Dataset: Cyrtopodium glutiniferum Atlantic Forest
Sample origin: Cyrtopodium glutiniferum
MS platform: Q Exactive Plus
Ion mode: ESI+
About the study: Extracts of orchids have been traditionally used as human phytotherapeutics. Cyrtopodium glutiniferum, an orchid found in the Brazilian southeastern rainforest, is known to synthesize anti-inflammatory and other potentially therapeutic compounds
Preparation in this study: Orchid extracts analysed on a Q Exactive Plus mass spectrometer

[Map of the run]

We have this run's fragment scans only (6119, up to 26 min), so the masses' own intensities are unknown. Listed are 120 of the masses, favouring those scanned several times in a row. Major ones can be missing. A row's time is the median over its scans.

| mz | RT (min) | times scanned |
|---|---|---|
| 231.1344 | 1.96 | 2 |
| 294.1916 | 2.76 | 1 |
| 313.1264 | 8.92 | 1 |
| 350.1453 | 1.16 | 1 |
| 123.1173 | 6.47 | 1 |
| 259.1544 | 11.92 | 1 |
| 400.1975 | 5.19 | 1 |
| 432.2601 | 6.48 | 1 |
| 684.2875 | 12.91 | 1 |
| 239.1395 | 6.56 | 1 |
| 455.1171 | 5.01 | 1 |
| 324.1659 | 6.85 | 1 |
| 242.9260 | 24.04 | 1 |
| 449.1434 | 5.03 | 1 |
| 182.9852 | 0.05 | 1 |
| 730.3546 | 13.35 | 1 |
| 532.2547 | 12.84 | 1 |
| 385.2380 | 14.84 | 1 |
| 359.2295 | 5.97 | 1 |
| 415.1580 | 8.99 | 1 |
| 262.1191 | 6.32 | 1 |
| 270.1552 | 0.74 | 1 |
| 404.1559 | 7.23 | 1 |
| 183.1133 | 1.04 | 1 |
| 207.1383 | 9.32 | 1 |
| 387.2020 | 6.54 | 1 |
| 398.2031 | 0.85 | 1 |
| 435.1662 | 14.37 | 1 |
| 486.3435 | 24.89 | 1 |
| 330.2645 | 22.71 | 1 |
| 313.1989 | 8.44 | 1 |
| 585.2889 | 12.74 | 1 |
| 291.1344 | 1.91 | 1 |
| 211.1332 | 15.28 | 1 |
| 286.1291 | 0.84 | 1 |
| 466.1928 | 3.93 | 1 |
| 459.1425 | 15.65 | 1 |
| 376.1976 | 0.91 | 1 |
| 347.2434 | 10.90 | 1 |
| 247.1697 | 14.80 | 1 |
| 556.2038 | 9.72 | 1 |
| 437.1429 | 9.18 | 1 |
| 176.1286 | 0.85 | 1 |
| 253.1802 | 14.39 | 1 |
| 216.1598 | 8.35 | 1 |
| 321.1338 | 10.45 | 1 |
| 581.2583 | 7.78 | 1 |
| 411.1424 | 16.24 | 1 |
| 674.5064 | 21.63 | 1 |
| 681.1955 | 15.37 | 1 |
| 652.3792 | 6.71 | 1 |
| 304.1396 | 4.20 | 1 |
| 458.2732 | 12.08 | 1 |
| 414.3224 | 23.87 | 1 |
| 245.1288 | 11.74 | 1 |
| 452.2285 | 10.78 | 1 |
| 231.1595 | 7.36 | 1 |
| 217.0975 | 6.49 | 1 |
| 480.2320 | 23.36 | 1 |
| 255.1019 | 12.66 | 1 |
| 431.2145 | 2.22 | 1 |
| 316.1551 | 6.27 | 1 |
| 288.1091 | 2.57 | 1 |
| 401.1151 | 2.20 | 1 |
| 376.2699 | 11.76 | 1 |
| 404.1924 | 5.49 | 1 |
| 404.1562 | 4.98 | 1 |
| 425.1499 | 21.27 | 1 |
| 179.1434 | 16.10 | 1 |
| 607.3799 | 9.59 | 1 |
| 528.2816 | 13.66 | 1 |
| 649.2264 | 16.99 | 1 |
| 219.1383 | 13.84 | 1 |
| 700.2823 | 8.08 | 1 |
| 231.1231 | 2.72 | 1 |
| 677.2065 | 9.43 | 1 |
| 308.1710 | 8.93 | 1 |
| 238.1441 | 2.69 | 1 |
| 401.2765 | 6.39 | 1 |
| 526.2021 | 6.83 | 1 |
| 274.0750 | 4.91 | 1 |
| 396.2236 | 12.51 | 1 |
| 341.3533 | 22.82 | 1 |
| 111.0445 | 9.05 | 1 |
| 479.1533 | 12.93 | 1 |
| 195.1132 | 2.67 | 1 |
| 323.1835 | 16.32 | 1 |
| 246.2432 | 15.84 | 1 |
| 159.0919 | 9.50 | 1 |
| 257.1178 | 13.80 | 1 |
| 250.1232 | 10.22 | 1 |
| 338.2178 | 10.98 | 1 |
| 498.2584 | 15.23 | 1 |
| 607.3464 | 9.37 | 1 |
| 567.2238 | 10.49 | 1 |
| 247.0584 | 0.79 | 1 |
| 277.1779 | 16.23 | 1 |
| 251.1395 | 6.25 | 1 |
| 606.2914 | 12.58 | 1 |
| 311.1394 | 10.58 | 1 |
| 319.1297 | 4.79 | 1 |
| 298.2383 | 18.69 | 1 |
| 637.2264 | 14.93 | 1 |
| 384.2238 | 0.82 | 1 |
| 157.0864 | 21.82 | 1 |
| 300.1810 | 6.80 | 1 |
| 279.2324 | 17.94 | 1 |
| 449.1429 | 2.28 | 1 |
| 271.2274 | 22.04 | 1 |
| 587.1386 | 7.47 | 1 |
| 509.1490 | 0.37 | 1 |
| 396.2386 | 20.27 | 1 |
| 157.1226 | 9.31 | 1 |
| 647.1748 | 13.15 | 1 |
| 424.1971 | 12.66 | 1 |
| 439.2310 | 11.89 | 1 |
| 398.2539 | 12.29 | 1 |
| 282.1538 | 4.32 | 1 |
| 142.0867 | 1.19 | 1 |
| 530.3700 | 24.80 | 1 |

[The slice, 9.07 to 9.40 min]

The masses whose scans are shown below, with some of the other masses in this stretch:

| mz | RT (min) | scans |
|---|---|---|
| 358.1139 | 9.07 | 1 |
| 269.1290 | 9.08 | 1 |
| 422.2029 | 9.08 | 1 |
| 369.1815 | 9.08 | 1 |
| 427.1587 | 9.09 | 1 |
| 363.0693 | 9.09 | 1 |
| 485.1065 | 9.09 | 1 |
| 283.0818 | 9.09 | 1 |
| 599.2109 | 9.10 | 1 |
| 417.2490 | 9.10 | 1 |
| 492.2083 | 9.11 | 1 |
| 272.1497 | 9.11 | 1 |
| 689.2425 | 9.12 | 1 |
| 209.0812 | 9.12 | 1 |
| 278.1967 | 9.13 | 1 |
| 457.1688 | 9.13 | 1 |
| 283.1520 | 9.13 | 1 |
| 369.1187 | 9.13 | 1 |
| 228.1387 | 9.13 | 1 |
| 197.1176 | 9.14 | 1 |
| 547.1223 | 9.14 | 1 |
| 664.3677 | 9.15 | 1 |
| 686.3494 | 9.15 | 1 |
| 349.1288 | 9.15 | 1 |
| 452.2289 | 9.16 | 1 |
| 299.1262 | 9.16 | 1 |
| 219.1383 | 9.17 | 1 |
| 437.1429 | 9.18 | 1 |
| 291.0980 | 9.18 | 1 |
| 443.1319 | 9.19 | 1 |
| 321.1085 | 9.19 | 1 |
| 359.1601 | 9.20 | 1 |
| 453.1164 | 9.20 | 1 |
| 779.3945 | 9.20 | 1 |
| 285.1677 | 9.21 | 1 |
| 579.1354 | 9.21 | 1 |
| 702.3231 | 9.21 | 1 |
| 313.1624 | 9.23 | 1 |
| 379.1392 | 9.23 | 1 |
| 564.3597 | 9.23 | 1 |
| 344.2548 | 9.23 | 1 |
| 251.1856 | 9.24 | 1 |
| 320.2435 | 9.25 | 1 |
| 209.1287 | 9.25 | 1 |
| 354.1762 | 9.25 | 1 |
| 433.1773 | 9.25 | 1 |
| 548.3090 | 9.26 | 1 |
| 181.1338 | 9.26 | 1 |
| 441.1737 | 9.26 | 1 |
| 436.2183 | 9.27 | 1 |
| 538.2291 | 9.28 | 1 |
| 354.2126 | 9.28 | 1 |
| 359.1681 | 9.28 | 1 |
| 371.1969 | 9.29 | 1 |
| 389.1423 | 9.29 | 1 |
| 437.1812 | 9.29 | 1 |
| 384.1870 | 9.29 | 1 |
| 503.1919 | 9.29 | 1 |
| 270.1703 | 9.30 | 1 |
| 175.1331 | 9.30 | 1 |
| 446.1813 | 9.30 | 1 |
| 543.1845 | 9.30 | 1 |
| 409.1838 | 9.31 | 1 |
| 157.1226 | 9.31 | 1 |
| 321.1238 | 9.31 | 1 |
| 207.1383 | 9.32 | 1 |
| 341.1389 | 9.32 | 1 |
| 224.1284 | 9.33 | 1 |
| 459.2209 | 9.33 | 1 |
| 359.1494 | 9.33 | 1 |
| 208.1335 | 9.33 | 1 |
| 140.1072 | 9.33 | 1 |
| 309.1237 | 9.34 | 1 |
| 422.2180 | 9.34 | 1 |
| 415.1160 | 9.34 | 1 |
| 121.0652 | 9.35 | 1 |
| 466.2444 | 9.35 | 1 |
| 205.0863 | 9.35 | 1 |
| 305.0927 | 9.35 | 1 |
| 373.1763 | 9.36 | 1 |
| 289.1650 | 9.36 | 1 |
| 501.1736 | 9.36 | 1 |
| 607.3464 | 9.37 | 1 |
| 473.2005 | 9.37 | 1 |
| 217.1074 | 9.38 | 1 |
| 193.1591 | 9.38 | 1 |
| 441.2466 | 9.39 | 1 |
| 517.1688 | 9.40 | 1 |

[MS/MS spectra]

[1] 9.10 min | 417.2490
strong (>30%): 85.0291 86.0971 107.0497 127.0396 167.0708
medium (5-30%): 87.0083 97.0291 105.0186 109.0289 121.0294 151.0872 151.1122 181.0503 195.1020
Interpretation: Low-mass fragments fit 151.1122 C10H15O+, 151.0872 C8H11N2O+, 127.0396 C6H7O3+, 109.0289 C6H5O2+, 107.0497 C7H7O+, 105.0186 C3H5O4+, 97.0291 C5H5O2+, 87.0083 C3H3O3+, 86.0971 C5H12N+, 85.0291 C4H5O2+. Formula: undetermined. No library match.

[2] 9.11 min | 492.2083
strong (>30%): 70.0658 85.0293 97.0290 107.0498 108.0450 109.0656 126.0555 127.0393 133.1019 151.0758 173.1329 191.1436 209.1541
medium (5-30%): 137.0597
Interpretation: Tentative composition C21H34NO12+. Estimated probability 0.65.
Peak formulas, by exact mass:
  85.0293: C4H5O2+
  97.0290: C5H5O2+
  107.0498: C7H7O+
  109.0656: C7H9O+
  127.0393: C6H7O3+
  133.1019: C10H13+
  137.0597: C8H9O2+
  151.0758: C9H11O2+
  173.1329: C13H17+
  191.1436: C13H19O+
  209.1541: C13H21O2+

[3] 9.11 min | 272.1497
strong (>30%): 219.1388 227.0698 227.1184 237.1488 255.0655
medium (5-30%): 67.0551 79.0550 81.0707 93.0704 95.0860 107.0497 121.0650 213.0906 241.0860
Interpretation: Tentative composition C13H22NO5+. The call may need more than this one scan. Some main peaks are unassigned, so the spectrum may be mixed.

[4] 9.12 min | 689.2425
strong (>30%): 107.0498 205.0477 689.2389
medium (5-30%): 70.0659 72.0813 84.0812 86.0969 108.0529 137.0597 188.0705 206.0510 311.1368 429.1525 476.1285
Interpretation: Low-mass fragments fit 107.0498 C7H7O+, 86.0969 C5H12N+, 84.0812 C5H10N+, 72.0813 C4H10N+, 70.0659 C4H8N+. Formula: undetermined. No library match.

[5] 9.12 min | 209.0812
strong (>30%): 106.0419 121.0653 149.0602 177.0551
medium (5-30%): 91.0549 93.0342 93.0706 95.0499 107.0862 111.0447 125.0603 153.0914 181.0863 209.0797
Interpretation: Composition C11H13O4+; not identified further. May be an in-source fragment. Estimated probability 1.00.
Peak formulas, by exact mass:
  91.0549: C7H7+
  93.0342: C6H5O+
  93.0706: C7H9+
  95.0499: C6H7O+
  106.0419: C7H6O+•
  107.0862: C8H11+
  111.0447: C6H7O2+ (C5H6O2 lost)
  121.0653: C8H9O+ (C3H4O3 lost)
  125.0603: C7H9O2+ (C4H4O2 lost)
  149.0602: C9H9O2+ (C2H4O2 lost)
  153.0914: C9H13O2+ (C2O2 lost)
  177.0551: C10H9O3+ (CH4O lost)
  181.0863: C10H13O3+ (CO lost)
  209.0797: C11H13O4+ precursor

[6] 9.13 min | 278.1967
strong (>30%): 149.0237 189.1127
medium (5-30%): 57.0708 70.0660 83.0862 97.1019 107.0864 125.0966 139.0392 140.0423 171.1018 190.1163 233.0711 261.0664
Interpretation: Likely formula C13H24O5 ([M+NH4]+, ion C13H28NO5+). Estimated probability 0.94.
Candidates for C13H24O5 [M+NH4]+, with the chance of each:
  9-(4-hydroxybutoxy)-9-oxononanoic acid, O=C(O)CCCCCCCC(=O)OCCCCO (17%)
  9-(2-hydroxybutoxy)-9-oxononanoic acid, CCC(O)COC(=O)CCCCCCCC(=O)O (12%)
  other (71%)
Peak formulas, by exact mass:
  57.0708: C4H9+
  83.0862: C6H11+
  97.1019: C7H13+
  107.0864: C8H11+
  125.0966: C8H13O+
  139.0392: C7H7O3+
  189.1127: C9H17O4+ (C4H11NO lost)

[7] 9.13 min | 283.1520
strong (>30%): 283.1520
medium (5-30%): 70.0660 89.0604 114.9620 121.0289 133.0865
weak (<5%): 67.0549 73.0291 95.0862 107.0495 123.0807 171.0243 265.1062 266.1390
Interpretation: Appears at about the same time as scan 6, and the two masses fit one molecule, C13H24O5, as [M+NH4]+ there and [M+Na]+ here. Going by this scan only: Low-mass fragments fit 133.0865 C6H13O3+, 95.0862 C7H11+, 89.0604 C4H9O2+, 73.0291 C3H5O2+, 70.0660 C4H8N+, 67.0549 C5H7+. Formula: undetermined. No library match.

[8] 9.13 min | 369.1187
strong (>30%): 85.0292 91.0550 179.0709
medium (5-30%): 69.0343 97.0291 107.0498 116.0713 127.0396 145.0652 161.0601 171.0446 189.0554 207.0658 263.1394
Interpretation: Composition C17H21O9+; not identified further. Estimated probability 0.99.
Peak formulas, by exact mass:
  69.0343: C4H5O+
  85.0292: C4H5O2+
  91.0550: C7H7+
  97.0291: C5H5O2+
  107.0498: C7H7O+
  127.0396: C6H7O3+
  145.0652: C10H9O+
  161.0601: C10H9O2+
  171.0446: C11H7O2+
  179.0709: C10H11O3+
  189.0554: C11H9O3+
  207.0658: C11H11O4+

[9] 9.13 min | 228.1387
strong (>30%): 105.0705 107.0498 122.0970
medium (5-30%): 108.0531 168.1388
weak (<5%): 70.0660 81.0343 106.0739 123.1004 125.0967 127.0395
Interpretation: Likely formula C15H17NO ([M+H]+, ion C15H18NO+). Estimated probability 1.00.
Candidates for C15H17NO [M+H]+, with the chance of each:
  4-[(2-phenylethylamino)methyl]phenol, Oc1ccc(CNCCc2ccccc2)cc1 (34%)
  2-[(2-phenylethylamino)methyl]phenol, Oc1ccccc1CNCCc1ccccc1 (6%)
  other (60%)
Peak formulas, by exact mass:
  105.0705: C8H9+
  107.0498: C7H7O+
  122.0970: C8H12N+
  125.0967: C8H13O+

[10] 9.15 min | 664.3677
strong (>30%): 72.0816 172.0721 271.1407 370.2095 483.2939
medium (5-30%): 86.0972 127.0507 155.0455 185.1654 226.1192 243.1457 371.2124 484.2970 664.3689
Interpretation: Likely formula C31H49N7O9 ([M+H]+, ion C31H50N7O9+). Estimated probability 0.98. Likely class: Carboxylic acids and derivatives.
Peak formulas, by exact mass:
  72.0816: C4H10N+
  86.0972: C5H12N+
  127.0507: C5H7N2O2+
  155.0455: C6H7N2O3+
  172.0721: C6H10N3O3+
  185.1654: C10H21N2O+
  226.1192: C10H16N3O3+
  243.1457: C10H19N4O3+
  483.2939: C22H39N6O6+
  664.3689: C31H50N7O9+ precursor

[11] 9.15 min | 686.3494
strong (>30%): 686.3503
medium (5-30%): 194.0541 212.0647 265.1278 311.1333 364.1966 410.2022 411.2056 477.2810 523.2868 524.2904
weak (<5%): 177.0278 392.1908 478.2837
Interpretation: Elutes with scan 10, and together they fit one molecule, C31H49N7O9, as [M+H]+ there and [M+Na]+ here. That would make the ion C31H49N7NaO9+.
Peak formulas, by exact mass:
  177.0278: C6H6N2NaO3+
  194.0541: C6H9N3NaO3+
  311.1333: C8H19N6O7+
  523.2868: C22H40N6NaO7+
  686.3503: C31H49N7NaO9+ precursor

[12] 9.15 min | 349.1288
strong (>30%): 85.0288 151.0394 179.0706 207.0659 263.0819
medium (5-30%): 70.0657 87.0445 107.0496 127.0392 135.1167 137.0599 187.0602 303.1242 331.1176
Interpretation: Likely formula C18H20O7 ([M+H]+, ion C18H21O7+). Estimated probability 0.95.
Candidates for C18H20O7 [M+H]+, with the chance of each:
  COc1cc(C(=O)C(CO)c2cc(OC)c(O)c(OC)c2)ccc1O (10%)
  other (90%)
Peak formulas, by exact mass:
  85.0288: C4H5O2+
  87.0445: C4H7O2+
  107.0496: C7H7O+
  127.0392: C6H7O3+
  135.1167: C10H15+
  137.0599: C8H9O2+
  151.0394: C8H7O3+
  179.0706: C10H11O3+
  187.0602: C8H11O5+
  207.0659: C11H11O4+
  303.1242: C17H19O5+ (CH2O2 lost)

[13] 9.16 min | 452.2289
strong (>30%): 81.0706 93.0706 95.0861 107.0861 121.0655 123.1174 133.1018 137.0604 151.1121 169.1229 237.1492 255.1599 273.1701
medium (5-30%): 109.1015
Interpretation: Tentative formulas, best first: C23H34NO8+ 0.83. Assuming C23H34NO8+: peaks explained: 255.1599 C14H23O4+, 237.1492 C14H21O3+, 169.1229 C10H17O2+, 151.1121 C10H15O+, 137.0604 C8H9O2+, 133.1018 C10H13+, 123.1174 C9H15+, 121.0655 C8H9O+, 109.1015 C8H13+, 107.0861 C8H11+, 95.0861 C7H11+, 93.0706 C7H9+, 81.0706 C6H9+. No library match.

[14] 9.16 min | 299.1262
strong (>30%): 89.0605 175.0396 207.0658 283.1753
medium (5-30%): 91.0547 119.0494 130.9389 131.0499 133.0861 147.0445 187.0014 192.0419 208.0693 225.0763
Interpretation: Comes out with scan 6, and together they fit one molecule, C13H24O5, as [M+NH4]+ there and [M+K]+ here. Going by this scan only: Low-mass fragments fit 119.0494 C8H7O+, 91.0547 C7H7+, 89.0605 C4H9O2+. Formula: undetermined. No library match.

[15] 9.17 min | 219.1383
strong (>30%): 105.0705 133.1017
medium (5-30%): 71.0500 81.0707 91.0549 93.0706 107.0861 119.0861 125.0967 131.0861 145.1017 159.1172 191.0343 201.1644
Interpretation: Composition C14H19O2+; not identified further. Estimated probability 1.00.
Peak formulas, by exact mass:
  71.0500: C4H7O+
  81.0707: C6H9+
  91.0549: C7H7+
  93.0706: C7H9+
  105.0705: C8H9+
  107.0861: C8H11+
  119.0861: C9H11+
  125.0967: C8H13O+ (C6H6O lost)
  131.0861: C10H11+ (C4H8O2 lost)
  133.1017: C10H13+ (C4H6O2 lost)
  145.1017: C11H13+ (C3H6O2 lost)
  159.1172: C12H15+ (C2H4O2 lost)

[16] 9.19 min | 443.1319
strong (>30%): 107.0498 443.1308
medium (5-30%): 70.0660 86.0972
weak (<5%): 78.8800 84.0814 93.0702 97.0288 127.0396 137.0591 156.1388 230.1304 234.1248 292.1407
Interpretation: Low-mass fragments fit 156.1388 C9H18NO+, 107.0498 C7H7O+, 97.0288 C5H5O2+, 86.0972 C5H12N+, 84.0814 C5H10N+, 70.0660 C4H8N+. Formula: undetermined. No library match.

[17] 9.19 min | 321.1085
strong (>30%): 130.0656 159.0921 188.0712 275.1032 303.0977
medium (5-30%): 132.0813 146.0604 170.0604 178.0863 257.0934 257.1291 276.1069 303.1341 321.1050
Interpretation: Tentatively O=C(CC(O)C(=O)O)NC(Cc1c[nH]c2ccccc12)C(=O)O or a related isomer (C15H16N2O6, [M+H]+). Estimated probability 0.52. Likely class: Carboxylic acids and derivatives.
Candidates for C15H16N2O6 [M+H]+, with the chance of each:
  O=C(O)CC(O)C(=O)NC(Cc1c[nH]c2ccccc12)C(=O)O (in silico) (9%)
  O=C(CC(O)C(=O)O)NC(Cc1c[nH]c2ccccc12)C(=O)O (9%)
  other (82%)
Peak formulas, by exact mass:
  130.0656: C9H8N+
  132.0813: C9H10N+
  146.0604: C9H8NO+
  159.0921: C10H11N2+
  170.0604: C11H8NO+
  178.0863: C10H12NO2+
  188.0712: C11H10NO2+
  257.0934: C14H13N2O3+ (CH2O2 + H2O lost)
  275.1032: C14H15N2O4+ (CH2O2 lost)

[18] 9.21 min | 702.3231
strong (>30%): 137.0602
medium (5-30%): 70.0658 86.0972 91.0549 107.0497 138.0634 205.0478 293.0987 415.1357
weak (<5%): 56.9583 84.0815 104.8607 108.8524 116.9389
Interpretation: Comes out with scan 10, and together they fit one molecule, C31H49N7O9, as [M+H]+ there and [M+K]+ here. The ion is then C31H49KN7O9+.
Peak formulas, by exact mass:
  70.0658: C4H8N+
  86.0972: C5H12N+
  91.0549: C7H7+
  107.0497: C7H7O+
  137.0602: C8H9O2+
  415.1357: C13H24KN6O7+

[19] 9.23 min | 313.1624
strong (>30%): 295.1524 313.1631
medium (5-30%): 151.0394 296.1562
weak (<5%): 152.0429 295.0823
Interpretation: Tentative composition C14H26NaO6+. Estimated probability 0.89.
Peak formulas, by exact mass:
  151.0394: C8H7O3+
  295.1524: C14H24NaO5+ (H2O lost)
  313.1631: C14H26NaO6+ precursor

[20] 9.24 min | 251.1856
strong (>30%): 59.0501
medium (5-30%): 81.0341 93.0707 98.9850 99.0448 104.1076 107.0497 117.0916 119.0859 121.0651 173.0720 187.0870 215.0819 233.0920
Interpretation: Likely formula C12H26O5 ([M+H]+, ion C12H27O5+). Estimated probability 0.86.
Candidates for C12H26O5 [M+H]+, with the chance of each:
  Tetrapropylene glycol, CC(O)COC(C)COC(C)COC(C)CO (48%)
  CC(O)COC(C)COCC(C)OCC(C)O (4%)
  other (48%)
Peak formulas, by exact mass:
  59.0501: C3H7O+
  81.0341: C5H5O+
  93.0707: C7H9+
  99.0448: C5H7O2+
  107.0497: C7H7O+
  117.0916: C6H13O2+
  119.0859: C9H11+
  121.0651: C8H9O+

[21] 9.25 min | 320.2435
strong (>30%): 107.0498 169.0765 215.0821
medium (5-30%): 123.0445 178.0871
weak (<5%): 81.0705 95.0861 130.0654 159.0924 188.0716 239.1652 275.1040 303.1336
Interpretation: Low-mass fragments fit 107.0498 C7H7O+. Formula: undetermined. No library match.

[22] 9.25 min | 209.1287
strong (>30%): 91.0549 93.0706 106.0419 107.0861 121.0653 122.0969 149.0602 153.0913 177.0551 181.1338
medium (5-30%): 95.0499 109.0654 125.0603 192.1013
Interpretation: Tentative composition C11H17N2O2+. Estimated probability 0.76.
Peak formulas, by exact mass:
  91.0549: C7H7+
  93.0706: C7H9+
  95.0499: C6H7O+
  106.0419: C7H6O+•
  107.0861: C8H11+
  109.0654: C7H9O+
  121.0653: C8H9O+ (C3H8N2O lost)
  122.0969: C8H12N+ (C3H5NO2 lost)
  125.0603: C7H9O2+ (C4H8N2 lost)
  149.0602: C9H9O2+ (C2H8N2 lost)
  153.0913: C9H13O2+ (C2H4N2 lost)
  181.1338: C10H17N2O+ (CO lost)

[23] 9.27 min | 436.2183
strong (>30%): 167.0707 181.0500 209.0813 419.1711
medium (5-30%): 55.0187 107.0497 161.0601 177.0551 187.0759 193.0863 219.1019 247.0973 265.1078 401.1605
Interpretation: Low-mass fragments fit 107.0497 C7H7O+. Formula: undetermined. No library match.

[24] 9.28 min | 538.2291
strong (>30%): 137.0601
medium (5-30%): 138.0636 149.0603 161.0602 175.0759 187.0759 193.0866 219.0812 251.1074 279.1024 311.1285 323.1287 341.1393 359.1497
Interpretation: Neutral formula C26H32O11 ([M+NH4]+); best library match Dehydrodiconiferyl alcohol 4-O-beta-D-glucopyranoside, SMILES OCC=Cc1cc(OC)c2c(c1)C(CO)C(c1ccc(OC3OC(CO)C(O)C(O)C3O)c(OC)c1)O2. Regioisomers cannot be ruled out by MS2.
Peak formulas, by exact mass:
  137.0601: C8H9O2+
  149.0603: C9H9O2+
  161.0602: C10H9O2+
  175.0759: C11H11O2+
  187.0759: C12H11O2+
  193.0866: C11H13O3+
  219.0812: C16H11O+
  251.1074: C17H15O2+
  279.1024: C18H15O3+
  311.1285: C19H19O4+
  341.1393: C20H21O5+

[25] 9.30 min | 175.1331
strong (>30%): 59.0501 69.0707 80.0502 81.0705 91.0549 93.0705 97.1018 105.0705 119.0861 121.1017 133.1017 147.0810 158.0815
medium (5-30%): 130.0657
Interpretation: Neutral losses: 3 H2O to 121.1017. Low-mass fragments fit 97.1018 C7H13+, 69.0707 C5H9+. Formula: undetermined. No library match.

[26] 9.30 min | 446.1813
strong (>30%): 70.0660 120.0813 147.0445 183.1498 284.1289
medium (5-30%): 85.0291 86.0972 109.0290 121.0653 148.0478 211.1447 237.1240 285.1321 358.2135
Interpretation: Tentatively O=C(C=Cc1ccc(O)cc1)NCCc1ccc(OC2OC(CO)C(O)C(O)C2O)cc1 or a related isomer (C23H27NO8, [M+H]+). Estimated probability 0.50.
Candidates for C23H27NO8 [M+H]+, with the chance of each:
  O=C(C=Cc1ccc(O)cc1)NCCc1ccc(OC2OC(CO)C(O)C(O)C2O)cc1 (12%)
  O=C(C=Cc1ccc(OC2OC(CO)C(O)C(O)C2O)cc1)NCCc1ccc(O)cc1 (11%)
  other (77%)
Peak formulas, by exact mass:
  70.0660: C4H8N+
  85.0291: C4H5O2+
  86.0972: C5H12N+
  109.0290: C6H5O2+
  120.0813: C8H10N+
  121.0653: C8H9O+
  147.0445: C9H7O2+
  284.1289: C17H18NO3+

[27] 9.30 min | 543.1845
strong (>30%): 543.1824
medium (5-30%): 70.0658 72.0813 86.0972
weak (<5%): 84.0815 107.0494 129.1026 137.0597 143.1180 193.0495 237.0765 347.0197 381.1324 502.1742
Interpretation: Comes out with scan 24, and the two masses fit one molecule, C26H32O11, as [M+NH4]+ there and [M+Na]+ here. From this scan alone: Neutral losses: C6H10O5 to 381.1324. Low-mass fragments fit 129.1026 C6H13N2O+, 107.0494 C7H7O+, 86.0972 C5H12N+, 84.0815 C5H10N+, 72.0813 C4H10N+, 70.0658 C4H8N+. Formula: undetermined. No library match.

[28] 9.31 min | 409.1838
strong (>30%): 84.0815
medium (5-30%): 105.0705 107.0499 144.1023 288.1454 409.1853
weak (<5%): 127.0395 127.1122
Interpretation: Low-mass fragments fit 144.1023 C7H14NO2+, 107.0499 C7H7O+, 105.0705 C8H9+, 84.0815 C5H10N+. Formula: undetermined. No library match.

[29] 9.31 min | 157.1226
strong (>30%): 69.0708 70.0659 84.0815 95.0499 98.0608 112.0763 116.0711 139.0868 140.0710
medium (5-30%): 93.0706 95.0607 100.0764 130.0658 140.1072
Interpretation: Low-mass fragments fit 112.0763 C6H10NO+, 100.0764 C5H10NO+, 98.0608 C5H8NO+, 84.0815 C5H10N+, 69.0708 C5H9+. Formula: undetermined. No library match.

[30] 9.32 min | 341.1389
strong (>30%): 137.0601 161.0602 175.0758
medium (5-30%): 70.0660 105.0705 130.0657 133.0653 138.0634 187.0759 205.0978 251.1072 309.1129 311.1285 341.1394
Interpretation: Neutral losses: CH2O to 311.1285, CH4O to 309.1129. Low-mass fragments fit 130.0657 C9H8N+, 105.0705 C8H9+, 70.0660 C4H8N+. Tentative formulas, best first: C12H25N2O7S+ 0.08. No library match.

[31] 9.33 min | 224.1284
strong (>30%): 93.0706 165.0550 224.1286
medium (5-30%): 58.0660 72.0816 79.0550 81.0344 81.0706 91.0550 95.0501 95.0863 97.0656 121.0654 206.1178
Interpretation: Composition C12H18NO3+; not identified further. Estimated probability 0.98.
Peak formulas, by exact mass:
  58.0660: C3H8N+
  72.0816: C4H10N+
  79.0550: C6H7+
  81.0344: C5H5O+
  81.0706: C6H9+
  91.0550: C7H7+
  93.0706: C7H9+
  95.0501: C6H7O+
  95.0863: C7H11+
  97.0656: C6H9O+
  121.0654: C8H9O+
  165.0550: C9H9O3+ (C3H9N lost)
  206.1178: C12H16NO2+ (H2O lost)
  224.1286: C12H18NO3+ precursor

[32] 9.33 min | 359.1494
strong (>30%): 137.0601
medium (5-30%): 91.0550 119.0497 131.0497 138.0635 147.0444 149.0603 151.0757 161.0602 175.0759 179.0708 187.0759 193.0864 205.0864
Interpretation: [M+H-H2O]+ of C20H24O7; best candidate, uncertain: COc1cc(C(O)C(CO)Oc2ccc(C=CCO)cc2OC)ccc1O. Estimated probability 0.59.
Candidates for C20H24O7 [M+H-H2O]+, with the chance of each:
  COc1cc(C(O)C(CO)Oc2ccc(C=CCO)cc2OC)ccc1O (59%)
  other (41%)
Peak formulas, by exact mass:
  91.0550: C7H7+
  119.0497: C8H7O+
  131.0497: C9H7O+
  137.0601: C8H9O2+
  147.0444: C9H7O2+
  149.0603: C9H9O2+
  151.0757: C9H11O2+
  161.0602: C10H9O2+
  175.0759: C11H11O2+
  179.0708: C10H11O3+
  187.0759: C12H11O2+
  193.0864: C11H13O3+
  205.0864: C12H13O3+

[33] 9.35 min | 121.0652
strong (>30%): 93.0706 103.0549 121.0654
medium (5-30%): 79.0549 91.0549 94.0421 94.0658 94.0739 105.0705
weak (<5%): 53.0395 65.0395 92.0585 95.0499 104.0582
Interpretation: Composition C8H9O+; not identified further. Estimated probability 1.00.
Peak formulas, by exact mass:
  53.0395: C4H5+ (C4H4O lost)
  65.0395: C5H5+ (C3H4O lost)
  79.0549: C6H7+ (C2H2O lost)
  91.0549: C7H7+ (CH2O lost)
  93.0706: C7H9+ (CO lost)
  94.0421: C6H6O+•
  95.0499: C6H7O+ (C2H2 lost)
  103.0549: C8H7+ (H2O lost)
  121.0654: C8H9O+ precursor

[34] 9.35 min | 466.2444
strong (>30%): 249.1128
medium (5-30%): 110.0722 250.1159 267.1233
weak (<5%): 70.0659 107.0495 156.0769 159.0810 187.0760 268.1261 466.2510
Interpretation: Tentative composition C24H36NO8+. Estimated probability 0.51.
Peak formulas, by exact mass:
  159.0810: C11H11O+
  249.1128: C14H17O4+
  267.1233: C14H19O5+
  466.2510: C24H36NO8+ precursor

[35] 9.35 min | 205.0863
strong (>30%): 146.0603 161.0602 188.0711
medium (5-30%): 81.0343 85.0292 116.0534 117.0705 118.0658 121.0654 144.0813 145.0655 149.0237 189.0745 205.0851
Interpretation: Tentative composition C12H13O3+. Some main peaks are unassigned, so the spectrum may be mixed.

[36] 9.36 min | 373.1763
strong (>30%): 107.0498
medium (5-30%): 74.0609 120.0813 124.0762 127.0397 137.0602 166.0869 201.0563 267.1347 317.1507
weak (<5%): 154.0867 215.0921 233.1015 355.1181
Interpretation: Tentative formulas, best first: C20H25N2O5+ 0.68. The first would be C20H24N2O5 as [M+H]+. Assuming C20H25N2O5+: peaks explained: 317.1507 C17H21N2O4+, 267.1347 C13H19N2O4+, 215.0921 C10H15O5+, 201.0563 C12H9O3+, 166.0869 C9H12NO2+, 154.0867 C8H12NO2+, 137.0602 C8H9O2+, 127.0397 C6H7O3+, 124.0762 C7H10NO+, 120.0813 C8H10N+, 107.0498 C7H7O+, 74.0609 C3H8NO+. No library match.

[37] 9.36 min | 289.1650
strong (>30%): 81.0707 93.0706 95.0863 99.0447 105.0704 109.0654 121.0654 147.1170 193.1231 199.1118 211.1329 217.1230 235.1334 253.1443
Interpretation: Likely formula C14H24O6 ([M+H]+, ion C14H25O6+). Estimated probability 0.84.
Peak formulas, by exact mass:
  81.0707: C6H9+
  93.0706: C7H9+
  95.0863: C7H11+
  99.0447: C5H7O2+
  105.0704: C8H9+
  109.0654: C7H9O+
  121.0654: C8H9O+
  147.1170: C11H15+
  193.1231: C12H17O2+
  217.1230: C14H17O2+
  235.1334: C14H19O3+ (3 H2O lost)
  253.1443: C14H21O4+ (2 H2O lost)

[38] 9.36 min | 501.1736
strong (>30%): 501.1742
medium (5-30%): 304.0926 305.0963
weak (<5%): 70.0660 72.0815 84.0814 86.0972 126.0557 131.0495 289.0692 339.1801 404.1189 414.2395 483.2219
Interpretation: Low-mass fragments fit 86.0972 C5H12N+. Formula: undetermined. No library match.

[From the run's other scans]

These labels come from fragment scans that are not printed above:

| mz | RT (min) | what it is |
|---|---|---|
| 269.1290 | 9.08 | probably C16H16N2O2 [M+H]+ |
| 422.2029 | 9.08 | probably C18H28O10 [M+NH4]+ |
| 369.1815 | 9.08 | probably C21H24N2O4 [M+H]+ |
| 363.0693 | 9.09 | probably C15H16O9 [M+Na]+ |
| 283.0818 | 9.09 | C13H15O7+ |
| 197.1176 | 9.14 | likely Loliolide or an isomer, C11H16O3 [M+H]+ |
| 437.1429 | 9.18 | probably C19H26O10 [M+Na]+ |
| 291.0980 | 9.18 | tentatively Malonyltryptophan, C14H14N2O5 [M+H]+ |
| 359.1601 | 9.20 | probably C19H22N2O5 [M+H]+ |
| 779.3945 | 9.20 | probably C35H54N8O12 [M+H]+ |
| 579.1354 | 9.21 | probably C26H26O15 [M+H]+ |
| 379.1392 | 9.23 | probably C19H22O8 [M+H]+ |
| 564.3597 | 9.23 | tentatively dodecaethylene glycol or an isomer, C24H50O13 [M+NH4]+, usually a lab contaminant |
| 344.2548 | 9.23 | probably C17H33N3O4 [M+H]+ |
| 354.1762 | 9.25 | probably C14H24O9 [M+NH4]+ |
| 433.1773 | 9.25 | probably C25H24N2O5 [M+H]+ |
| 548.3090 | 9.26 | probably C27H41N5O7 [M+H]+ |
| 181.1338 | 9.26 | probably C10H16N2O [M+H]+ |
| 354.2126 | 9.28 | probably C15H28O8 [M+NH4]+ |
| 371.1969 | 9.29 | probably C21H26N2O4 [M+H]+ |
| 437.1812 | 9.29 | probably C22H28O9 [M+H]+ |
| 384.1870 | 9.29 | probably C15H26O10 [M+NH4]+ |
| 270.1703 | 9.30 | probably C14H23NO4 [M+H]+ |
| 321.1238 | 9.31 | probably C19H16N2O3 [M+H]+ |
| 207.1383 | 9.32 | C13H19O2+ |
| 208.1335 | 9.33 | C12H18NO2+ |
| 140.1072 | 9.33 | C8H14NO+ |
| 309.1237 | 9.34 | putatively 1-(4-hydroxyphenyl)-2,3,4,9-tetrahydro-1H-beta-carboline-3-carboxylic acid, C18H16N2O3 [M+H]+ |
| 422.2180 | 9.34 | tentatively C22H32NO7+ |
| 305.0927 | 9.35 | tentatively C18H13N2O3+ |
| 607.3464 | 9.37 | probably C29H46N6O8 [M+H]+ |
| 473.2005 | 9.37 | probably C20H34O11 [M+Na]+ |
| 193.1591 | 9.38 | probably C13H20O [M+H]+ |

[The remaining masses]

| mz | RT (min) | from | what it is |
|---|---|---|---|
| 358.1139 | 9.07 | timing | probably [M+NH4]+ of the molecule that gives 363.0693 (C15H16O9) |
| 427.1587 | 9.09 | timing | probably [M+Na]+ of the molecule that gives 422.2029 (C18H28O10) |
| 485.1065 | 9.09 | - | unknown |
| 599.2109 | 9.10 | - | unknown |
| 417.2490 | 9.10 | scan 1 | unknown |
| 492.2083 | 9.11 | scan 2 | tentatively C21H34NO12+ |
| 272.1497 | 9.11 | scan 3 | tentatively C13H22NO5+ (the spectrum may be mixed) |
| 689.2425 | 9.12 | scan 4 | unknown |
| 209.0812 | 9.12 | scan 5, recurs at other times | C11H13O4+ (perhaps background, or a peak's tail) |
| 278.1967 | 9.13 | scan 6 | probably C13H24O5 [M+NH4]+ |
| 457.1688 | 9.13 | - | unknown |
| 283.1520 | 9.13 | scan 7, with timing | probably [M+Na]+ of the molecule that gives 278.1967 (C13H24O5) |
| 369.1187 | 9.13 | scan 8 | C17H21O9+ |
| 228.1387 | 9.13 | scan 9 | probably C15H17NO [M+H]+ |
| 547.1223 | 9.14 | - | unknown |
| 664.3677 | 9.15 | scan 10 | probably C31H49N7O9 [M+H]+ |
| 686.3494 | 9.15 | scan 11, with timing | probably [M+Na]+ of the molecule that gives 664.3677 (C31H49N7O9) |
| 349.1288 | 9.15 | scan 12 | probably C18H20O7 [M+H]+ |
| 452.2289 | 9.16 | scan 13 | unknown |
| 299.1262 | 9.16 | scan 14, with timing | probably [M+K]+ of the molecule that gives 278.1967 (C13H24O5) |
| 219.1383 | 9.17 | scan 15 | C14H19O2+ |
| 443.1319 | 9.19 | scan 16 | unknown |
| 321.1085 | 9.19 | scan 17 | tentatively O=C(CC(O)C(=O)O)NC(Cc1c[nH]c2ccccc12)C(=O)O or an isomer, C15H16N2O6 [M+H]+ |
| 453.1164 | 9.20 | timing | probably [M+K]+ of the molecule that gives 437.1429 (C19H26O10) |
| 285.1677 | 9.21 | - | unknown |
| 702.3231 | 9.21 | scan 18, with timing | probably [M+K]+ of the molecule that gives 664.3677 (C31H49N7O9) |
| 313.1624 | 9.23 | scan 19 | tentatively C14H26NaO6+ |
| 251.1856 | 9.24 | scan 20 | probably C12H26O5 [M+H]+ |
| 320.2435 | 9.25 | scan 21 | unknown |
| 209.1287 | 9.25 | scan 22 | tentatively C11H17N2O2+ |
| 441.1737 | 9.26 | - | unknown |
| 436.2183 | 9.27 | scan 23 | unknown |
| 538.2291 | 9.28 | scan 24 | putatively Dehydrodiconiferyl alcohol 4-O-beta-D-glucopyranoside or an isomer, C26H32O11 [M+NH4]+ |
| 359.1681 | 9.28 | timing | probably [M+Na]+ of the molecule that gives 354.2126 (C15H28O8) |
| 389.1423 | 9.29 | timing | probably [M+Na]+ of the molecule that gives 384.1870 (C15H26O10) |
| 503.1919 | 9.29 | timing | probably [M+H-H2O]+ of the molecule that gives 538.2291 (C26H32O11) |
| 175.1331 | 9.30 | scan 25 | unknown |
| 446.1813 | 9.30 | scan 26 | tentatively O=C(C=Cc1ccc(O)cc1)NCCc1ccc(OC2OC(CO)C(O)C(O)C2O)cc1 or an isomer, C23H27NO8 [M+H]+ |
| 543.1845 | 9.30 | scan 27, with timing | probably [M+Na]+ of the molecule that gives 538.2291 (C26H32O11) |
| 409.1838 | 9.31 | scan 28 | unknown |
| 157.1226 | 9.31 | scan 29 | unknown |
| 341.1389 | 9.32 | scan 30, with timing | probably [M+H-2H2O]+ of the molecule that gives 359.1494 (tentatively COc1cc(C(O)C(CO)Oc2ccc(C=CCO)cc2OC)ccc1O) |
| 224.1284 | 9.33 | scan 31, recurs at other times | C12H18NO3+ (perhaps background, or a peak's tail) |
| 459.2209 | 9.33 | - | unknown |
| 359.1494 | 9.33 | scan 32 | tentatively COc1cc(C(O)C(CO)Oc2ccc(C=CCO)cc2OC)ccc1O, C20H24O7 [M+H-H2O]+ |
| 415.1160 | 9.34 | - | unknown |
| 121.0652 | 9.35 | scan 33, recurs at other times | C8H9O+ (perhaps background, or a peak's tail) |
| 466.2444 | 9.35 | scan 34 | tentatively C24H36NO8+ |
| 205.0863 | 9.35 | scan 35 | tentatively C12H13O3+ (the spectrum may be mixed) |
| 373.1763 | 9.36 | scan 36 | unknown |
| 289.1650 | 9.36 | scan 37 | probably C14H24O6 [M+H]+ |
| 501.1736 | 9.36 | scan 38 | unknown |
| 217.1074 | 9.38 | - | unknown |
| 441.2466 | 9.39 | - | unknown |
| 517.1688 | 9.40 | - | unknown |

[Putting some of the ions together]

- At 9.08 min, 2 masses probably come from one molecule, C18H28O10: 422.2029 [M+NH4]+ and 427.1587 [M+Na]+.
- At 9.09 min, 2 masses probably come from one molecule, C15H16O9: 363.0693 [M+Na]+ and 358.1139 [M+NH4]+.
- At 9.13 min, 3 masses probably come from one molecule, C13H24O5: 278.1967 [M+NH4]+, 283.1520 [M+Na]+ and 299.1262 [M+K]+.
- At 9.15 min, 3 masses probably come from one molecule, C31H49N7O9: 664.3677 [M+H]+, 686.3494 [M+Na]+ and 702.3231 [M+K]+.
- At 9.18 min, 2 masses probably come from one molecule, C19H26O10: 437.1429 [M+Na]+ and 453.1164 [M+K]+.
- At 9.28 min, 3 masses probably come from one molecule, putatively Dehydrodiconiferyl alcohol 4-O-beta-D-glucopyranoside or an isomer (C26H32O11): 538.2291 [M+NH4]+, 543.1845 [M+Na]+ and 503.1919 [M+H-H2O]+.
- At 9.28 min, 2 masses probably come from one molecule, C15H28O8: 354.2126 [M+NH4]+ and 359.1681 [M+Na]+.
- At 9.29 min, 2 masses probably come from one molecule, C15H26O10: 384.1870 [M+NH4]+ and 389.1423 [M+Na]+.
- At 9.33 min, 2 masses probably come from one molecule, tentatively COc1cc(C(O)C(CO)Oc2ccc(C=CCO)cc2OC)ccc1O (C20H24O7): 359.1494 [M+H-H2O]+ and 341.1389 [M+H-2H2O]+.